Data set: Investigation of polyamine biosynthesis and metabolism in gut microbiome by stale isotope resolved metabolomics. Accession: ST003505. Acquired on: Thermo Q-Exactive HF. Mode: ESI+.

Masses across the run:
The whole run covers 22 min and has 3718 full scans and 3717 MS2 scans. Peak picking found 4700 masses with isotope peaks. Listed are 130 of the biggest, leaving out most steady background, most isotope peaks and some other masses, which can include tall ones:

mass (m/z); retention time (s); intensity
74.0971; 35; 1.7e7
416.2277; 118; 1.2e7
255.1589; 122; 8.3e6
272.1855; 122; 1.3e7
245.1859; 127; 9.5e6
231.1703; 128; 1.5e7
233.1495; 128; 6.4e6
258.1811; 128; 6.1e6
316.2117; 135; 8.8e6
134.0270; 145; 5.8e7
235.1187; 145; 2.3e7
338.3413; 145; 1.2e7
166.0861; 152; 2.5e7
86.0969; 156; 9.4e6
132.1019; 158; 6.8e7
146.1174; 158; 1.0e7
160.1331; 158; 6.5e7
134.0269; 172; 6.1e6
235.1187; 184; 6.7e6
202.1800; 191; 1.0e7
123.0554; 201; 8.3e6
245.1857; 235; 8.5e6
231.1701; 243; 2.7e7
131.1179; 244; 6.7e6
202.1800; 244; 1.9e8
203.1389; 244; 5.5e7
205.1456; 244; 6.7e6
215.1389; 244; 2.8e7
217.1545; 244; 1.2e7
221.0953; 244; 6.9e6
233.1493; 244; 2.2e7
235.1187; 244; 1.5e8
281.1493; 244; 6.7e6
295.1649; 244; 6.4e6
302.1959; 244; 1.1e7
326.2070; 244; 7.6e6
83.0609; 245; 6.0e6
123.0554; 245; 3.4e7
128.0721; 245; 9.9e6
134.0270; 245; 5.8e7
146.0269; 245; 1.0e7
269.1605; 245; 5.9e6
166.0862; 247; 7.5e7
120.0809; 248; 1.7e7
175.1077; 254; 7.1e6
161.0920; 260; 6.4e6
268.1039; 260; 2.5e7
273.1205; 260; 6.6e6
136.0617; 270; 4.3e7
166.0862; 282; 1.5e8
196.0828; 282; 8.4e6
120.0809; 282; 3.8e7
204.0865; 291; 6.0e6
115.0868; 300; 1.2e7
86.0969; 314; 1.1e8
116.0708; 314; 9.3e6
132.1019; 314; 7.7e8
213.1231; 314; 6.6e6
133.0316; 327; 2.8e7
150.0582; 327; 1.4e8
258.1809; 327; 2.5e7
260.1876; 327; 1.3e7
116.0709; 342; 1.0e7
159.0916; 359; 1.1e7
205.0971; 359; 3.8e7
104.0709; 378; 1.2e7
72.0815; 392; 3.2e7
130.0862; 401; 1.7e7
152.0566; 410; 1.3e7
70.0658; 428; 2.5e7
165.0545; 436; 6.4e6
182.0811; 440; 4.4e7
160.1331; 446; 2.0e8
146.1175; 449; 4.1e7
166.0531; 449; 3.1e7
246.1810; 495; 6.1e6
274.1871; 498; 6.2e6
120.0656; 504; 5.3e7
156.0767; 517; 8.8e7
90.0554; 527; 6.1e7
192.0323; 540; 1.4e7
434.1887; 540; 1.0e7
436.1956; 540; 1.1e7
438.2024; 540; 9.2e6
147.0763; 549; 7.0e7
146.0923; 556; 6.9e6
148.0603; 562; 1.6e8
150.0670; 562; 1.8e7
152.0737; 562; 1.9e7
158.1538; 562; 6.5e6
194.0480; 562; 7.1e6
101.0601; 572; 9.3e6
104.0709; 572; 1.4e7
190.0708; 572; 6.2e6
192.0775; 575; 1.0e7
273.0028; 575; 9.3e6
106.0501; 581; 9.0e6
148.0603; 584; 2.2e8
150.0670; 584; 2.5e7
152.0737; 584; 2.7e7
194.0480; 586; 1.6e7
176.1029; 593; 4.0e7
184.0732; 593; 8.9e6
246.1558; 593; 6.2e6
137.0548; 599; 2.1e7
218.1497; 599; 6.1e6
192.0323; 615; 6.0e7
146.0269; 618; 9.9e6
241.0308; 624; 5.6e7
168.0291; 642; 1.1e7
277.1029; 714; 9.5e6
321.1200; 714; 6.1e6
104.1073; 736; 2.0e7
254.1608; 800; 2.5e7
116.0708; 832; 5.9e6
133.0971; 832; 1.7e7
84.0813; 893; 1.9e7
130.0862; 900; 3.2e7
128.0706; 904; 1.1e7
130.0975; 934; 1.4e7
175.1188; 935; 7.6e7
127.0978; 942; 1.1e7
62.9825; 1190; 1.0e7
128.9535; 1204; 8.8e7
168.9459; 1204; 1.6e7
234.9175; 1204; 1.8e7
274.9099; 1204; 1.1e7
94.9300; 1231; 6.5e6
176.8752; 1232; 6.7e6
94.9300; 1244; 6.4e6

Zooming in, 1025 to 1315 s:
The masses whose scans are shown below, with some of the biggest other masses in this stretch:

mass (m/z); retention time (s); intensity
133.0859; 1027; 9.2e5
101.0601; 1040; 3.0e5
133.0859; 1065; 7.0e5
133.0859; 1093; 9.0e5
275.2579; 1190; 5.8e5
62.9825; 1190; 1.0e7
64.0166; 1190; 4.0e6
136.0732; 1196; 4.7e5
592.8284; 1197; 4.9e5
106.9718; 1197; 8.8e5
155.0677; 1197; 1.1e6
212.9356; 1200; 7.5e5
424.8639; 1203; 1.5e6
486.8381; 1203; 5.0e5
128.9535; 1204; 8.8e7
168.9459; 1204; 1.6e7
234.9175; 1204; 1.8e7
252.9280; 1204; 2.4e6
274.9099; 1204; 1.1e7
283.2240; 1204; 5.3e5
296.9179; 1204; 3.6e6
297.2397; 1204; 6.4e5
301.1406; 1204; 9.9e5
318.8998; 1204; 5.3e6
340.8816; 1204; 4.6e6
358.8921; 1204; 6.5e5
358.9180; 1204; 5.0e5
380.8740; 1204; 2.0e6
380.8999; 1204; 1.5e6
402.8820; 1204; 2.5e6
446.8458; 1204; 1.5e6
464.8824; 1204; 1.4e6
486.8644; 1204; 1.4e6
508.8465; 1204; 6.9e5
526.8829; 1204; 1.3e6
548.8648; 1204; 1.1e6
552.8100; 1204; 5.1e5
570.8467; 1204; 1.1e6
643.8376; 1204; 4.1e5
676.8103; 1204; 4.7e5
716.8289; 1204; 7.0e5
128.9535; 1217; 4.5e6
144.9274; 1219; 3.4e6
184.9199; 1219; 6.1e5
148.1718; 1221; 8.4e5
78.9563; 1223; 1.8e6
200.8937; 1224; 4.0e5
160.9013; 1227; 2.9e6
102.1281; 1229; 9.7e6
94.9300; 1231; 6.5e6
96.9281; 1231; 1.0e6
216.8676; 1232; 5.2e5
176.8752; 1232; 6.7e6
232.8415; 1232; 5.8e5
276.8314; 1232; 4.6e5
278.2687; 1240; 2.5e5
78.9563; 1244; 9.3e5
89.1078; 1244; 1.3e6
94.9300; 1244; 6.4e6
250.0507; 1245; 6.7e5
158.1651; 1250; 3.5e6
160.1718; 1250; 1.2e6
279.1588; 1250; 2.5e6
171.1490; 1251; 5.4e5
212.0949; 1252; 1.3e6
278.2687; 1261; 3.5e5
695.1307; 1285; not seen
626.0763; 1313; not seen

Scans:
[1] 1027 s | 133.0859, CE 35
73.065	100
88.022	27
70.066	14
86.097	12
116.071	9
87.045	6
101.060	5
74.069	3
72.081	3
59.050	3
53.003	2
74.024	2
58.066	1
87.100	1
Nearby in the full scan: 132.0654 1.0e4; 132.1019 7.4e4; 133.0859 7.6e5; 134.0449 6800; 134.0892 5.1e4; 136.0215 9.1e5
Mass differences fit C2H4O2 to 73.065. Fragments with one fitting formula: 87.045 C4H7O2+, 73.065 C4H9O+. No formula scored well. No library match.

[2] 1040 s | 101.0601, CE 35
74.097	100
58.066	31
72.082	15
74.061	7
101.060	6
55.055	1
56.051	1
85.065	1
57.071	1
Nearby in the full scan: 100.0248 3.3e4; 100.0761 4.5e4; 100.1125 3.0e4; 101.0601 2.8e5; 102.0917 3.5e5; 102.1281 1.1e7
No formula scored well. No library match.

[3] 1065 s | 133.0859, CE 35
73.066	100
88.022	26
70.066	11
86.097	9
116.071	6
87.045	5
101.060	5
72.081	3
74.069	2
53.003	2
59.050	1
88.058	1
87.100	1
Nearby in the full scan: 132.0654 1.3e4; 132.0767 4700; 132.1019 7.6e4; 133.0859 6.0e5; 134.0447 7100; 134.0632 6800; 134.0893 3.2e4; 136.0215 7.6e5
Mass differences fit C2H4O2 to 73.066. Fragments with one fitting formula: 87.045 C4H7O2+. No formula scored well. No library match.

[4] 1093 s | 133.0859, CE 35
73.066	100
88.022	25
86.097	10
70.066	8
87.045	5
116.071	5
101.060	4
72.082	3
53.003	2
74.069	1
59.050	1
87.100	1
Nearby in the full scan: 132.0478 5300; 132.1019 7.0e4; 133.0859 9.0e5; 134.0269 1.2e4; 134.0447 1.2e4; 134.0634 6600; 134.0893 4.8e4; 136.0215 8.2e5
Mass differences fit C2H4O2 to 73.066. No formula scored well. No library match.

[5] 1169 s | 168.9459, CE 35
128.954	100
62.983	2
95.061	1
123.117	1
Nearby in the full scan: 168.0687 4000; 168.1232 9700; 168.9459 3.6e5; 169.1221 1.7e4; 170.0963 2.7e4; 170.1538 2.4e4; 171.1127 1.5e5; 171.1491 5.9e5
Reads as inorganic or metal-containing ion.

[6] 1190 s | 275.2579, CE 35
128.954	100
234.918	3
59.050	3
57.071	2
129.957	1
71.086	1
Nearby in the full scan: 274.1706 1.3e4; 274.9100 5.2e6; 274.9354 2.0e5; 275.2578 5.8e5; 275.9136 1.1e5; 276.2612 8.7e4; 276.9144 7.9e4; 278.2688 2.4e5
Composition C16H35O3+; not identified further. This scan alone may not settle the call. Much of the strong signal is not assigned to this ion. The spectrum may be mixed.

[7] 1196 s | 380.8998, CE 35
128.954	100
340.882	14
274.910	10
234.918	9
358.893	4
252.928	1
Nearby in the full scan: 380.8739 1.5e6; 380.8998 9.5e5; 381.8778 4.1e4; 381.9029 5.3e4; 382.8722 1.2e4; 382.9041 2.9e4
Reads as inorganic or metal-containing ion. The spectrum may be mixed.

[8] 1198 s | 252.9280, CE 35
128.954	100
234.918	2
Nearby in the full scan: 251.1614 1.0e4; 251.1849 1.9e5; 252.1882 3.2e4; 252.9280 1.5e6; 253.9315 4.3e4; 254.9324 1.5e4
Reads as inorganic or metal-containing ion. This scan alone may not settle the call.

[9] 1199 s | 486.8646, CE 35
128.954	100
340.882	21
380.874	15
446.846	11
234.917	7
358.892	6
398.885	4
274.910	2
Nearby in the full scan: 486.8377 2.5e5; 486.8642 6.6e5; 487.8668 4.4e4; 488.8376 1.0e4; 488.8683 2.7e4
Reads as inorganic or metal-containing ion.

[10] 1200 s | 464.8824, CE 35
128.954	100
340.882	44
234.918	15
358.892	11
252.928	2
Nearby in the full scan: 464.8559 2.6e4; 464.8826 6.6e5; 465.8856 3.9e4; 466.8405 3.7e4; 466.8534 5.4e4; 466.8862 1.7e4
Reads as inorganic or metal-containing ion.

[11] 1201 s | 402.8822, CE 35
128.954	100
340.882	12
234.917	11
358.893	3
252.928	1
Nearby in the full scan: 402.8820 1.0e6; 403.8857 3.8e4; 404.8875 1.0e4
Reads as inorganic or metal-containing ion.

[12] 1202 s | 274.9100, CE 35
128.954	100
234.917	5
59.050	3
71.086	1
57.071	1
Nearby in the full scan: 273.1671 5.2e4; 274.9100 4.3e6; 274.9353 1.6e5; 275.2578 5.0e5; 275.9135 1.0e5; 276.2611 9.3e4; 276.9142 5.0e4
Reads as inorganic or metal-containing ion.

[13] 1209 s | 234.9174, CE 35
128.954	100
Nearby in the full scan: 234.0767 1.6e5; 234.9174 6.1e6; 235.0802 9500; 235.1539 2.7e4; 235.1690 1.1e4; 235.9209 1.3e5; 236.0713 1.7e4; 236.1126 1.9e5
Reads as inorganic or metal-containing ion. This scan alone may not settle the call.

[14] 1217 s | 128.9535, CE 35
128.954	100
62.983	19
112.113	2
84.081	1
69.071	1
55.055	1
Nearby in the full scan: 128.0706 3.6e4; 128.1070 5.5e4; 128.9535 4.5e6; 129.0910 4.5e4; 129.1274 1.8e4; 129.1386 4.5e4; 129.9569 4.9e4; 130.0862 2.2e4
No formula scored well. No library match.

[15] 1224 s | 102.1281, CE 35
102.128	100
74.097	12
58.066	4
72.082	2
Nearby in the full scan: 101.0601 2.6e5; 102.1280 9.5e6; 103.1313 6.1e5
[M+H]+ of C6H15N, probably Triethylamine, CCN(CC)CC. Likely class: Organonitrogen compounds.
Peaks:
102.128 C6H16N+ (precursor)
74.097 C4H12N+
72.082 C4H10N+
58.066 C3H8N+
Ranked candidates for C6H15N [M+H]+:
Triethylamine, CCN(CC)CC, p=0.77
none of these, p=0.23

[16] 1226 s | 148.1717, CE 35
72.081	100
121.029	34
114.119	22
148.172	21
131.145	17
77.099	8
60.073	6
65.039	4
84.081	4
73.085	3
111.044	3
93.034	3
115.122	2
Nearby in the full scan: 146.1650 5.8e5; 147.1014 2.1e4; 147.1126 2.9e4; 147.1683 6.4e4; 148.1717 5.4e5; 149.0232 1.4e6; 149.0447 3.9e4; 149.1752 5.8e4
[M+H]+ of C7H19N3, probably spermidine, NCCCCNCCCN. Likely class: Organonitrogen compounds. What was isolated is the M+2 isotope of that ion.

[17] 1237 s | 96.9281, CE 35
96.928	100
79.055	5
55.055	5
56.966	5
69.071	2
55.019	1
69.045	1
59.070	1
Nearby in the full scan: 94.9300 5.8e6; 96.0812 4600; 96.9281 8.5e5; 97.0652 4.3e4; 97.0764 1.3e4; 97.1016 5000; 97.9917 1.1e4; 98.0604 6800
No formula scored well. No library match.

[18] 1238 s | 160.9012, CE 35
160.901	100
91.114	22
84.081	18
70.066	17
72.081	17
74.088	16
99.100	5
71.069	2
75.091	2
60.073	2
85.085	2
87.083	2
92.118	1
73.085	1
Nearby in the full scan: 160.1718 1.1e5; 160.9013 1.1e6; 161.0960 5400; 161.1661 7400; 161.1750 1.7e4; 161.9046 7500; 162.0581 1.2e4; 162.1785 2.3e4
No formula scored well. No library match.

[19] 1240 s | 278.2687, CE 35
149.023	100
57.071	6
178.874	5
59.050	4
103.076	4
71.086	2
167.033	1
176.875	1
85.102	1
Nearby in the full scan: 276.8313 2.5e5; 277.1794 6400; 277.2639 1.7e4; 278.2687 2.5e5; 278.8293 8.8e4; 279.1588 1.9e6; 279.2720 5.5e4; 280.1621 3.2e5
Composition C15H36NO3+; not identified further. Another ion of the same compound would help confirm this.

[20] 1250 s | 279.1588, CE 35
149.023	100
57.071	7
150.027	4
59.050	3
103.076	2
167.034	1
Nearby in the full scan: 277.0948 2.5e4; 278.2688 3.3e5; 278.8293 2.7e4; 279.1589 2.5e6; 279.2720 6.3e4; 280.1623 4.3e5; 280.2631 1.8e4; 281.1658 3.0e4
Tentatively Dibutyl phthalate, CCCCOC(=O)c1ccccc1C(=O)OCCCC or a related isomer (C16H22O4, [M+H]+). Likely class: Benzene and substituted derivatives.
Peaks:
149.023 C8H5O3+
57.071 C4H9+

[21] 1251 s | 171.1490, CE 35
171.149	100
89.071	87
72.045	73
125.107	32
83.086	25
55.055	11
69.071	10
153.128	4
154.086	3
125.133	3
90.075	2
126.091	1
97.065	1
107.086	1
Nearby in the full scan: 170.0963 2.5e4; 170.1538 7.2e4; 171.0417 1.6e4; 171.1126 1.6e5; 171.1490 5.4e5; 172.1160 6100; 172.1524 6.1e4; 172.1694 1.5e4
C9H19N2O+; most likely C9H18N2O as [M+H]+. No structure assigned.
Peaks:
171.149 C9H19N2O+ (precursor)
125.107 C7H13N2+
89.071 C3H9N2O+
83.086 C6H11+
72.045 C3H6NO+
69.071 C5H9+
55.055 C4H7+
Ranked candidates for C9H18N2O [M+H]+:
3-Cyclohexyl-1,1-dimethylurea, CN(C)C(=O)NC1CCCCC1, p=0.27
none of these, p=0.73

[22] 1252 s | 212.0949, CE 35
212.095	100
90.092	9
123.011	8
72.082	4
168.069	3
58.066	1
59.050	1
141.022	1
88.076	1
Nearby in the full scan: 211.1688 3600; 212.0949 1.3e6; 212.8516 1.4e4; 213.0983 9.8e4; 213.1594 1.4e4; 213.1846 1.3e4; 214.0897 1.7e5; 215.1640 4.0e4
Composition C7H18NO4S+; not identified further. Likely class: Organic sulfonic acids and derivatives.
Peaks:
212.095 C7H18NO4S+ (precursor)
168.069 C5H14NO3S+
141.022 C3H9O4S+
123.011 C3H7O3S+
90.092 C4H12NO+
88.076 C4H10NO+
72.082 C4H10N+
59.050 C3H7O+
58.066 C3H8N+

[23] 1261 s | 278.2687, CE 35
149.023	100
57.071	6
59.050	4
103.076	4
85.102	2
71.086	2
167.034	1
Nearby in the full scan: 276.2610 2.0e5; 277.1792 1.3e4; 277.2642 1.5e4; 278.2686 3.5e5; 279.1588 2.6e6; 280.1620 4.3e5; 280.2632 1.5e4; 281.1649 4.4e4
Composition C15H36NO3+; not identified further. Another ion of the same compound would help confirm this.

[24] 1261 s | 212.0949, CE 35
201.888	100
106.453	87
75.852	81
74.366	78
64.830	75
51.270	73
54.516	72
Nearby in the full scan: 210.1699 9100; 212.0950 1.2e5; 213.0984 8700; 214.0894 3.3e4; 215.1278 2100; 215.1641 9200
Composition C7H18NO4S+; not identified further. This scan alone may not settle the call. Much of the strong signal is not assigned to this ion.

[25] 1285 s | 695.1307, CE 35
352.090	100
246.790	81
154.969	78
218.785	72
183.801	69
Reads as inorganic or metal-containing ion.

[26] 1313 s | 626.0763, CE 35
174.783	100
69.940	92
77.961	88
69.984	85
Reads as inorganic or metal-containing ion.

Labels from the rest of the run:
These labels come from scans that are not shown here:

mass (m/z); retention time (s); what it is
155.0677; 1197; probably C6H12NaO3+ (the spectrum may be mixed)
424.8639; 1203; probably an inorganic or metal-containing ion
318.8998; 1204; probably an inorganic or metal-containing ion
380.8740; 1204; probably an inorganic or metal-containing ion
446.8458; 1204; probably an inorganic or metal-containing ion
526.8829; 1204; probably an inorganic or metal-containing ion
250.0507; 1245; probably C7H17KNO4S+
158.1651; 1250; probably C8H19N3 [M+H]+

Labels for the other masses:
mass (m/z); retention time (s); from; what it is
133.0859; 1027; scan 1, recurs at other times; unknown (perhaps background, or a peak's tail)
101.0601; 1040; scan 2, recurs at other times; unknown (perhaps background, or a peak's tail)
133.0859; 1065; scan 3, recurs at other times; unknown (perhaps background, or a peak's tail)
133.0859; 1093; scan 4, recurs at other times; unknown (perhaps background, or a peak's tail)
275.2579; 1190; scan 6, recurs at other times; probably C16H35O3+ (the spectrum may be mixed) (perhaps background, or a peak's tail)
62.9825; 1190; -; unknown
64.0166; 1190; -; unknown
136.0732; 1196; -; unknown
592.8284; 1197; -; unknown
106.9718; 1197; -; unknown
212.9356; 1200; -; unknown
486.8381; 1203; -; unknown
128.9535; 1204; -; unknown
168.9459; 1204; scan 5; probably an inorganic or metal-containing ion
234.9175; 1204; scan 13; probably an inorganic or metal-containing ion
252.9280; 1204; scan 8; probably an inorganic or metal-containing ion
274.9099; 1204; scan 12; probably an inorganic or metal-containing ion
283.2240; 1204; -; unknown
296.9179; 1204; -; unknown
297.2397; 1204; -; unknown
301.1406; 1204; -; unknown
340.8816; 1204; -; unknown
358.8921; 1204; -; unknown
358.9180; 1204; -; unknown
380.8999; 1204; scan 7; probably an inorganic or metal-containing ion
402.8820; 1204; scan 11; probably an inorganic or metal-containing ion
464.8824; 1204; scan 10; probably an inorganic or metal-containing ion
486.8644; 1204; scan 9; probably an inorganic or metal-containing ion
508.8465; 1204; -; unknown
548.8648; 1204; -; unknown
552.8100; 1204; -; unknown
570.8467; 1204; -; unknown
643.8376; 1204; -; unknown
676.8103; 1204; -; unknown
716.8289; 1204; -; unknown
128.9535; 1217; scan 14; unknown
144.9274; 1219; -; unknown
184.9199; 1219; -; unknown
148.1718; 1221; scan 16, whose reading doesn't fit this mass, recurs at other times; unknown (perhaps background, or a peak's tail)
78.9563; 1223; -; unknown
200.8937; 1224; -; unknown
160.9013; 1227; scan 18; unknown
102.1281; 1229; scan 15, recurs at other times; likely Triethylamine, C6H15N [M+H]+, usually a lab contaminant (perhaps background, or a peak's tail)
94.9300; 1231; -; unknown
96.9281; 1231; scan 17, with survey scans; probably an isotope peak of 94.9300
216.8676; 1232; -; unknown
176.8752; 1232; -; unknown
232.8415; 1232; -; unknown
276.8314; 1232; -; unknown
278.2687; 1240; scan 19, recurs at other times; probably C15H36NO3+ (perhaps background, or a peak's tail)
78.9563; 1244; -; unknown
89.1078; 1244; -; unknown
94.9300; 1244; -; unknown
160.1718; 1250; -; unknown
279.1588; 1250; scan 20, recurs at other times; tentatively Dibutyl phthalate or an isomer, C16H22O4 [M+H]+, usually a lab contaminant (perhaps background, or a peak's tail)
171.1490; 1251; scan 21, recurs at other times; probably C9H18N2O [M+H]+ (perhaps background, or a peak's tail)
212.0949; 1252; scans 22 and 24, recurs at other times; C7H18NO4S+ (perhaps background, or a peak's tail)
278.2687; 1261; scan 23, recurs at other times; probably C15H36NO3+ (perhaps background, or a peak's tail)
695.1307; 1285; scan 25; probably an inorganic or metal-containing ion (not in the survey scan, so doubtful)
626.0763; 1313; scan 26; probably an inorganic or metal-containing ion (not in the survey scan, so doubtful)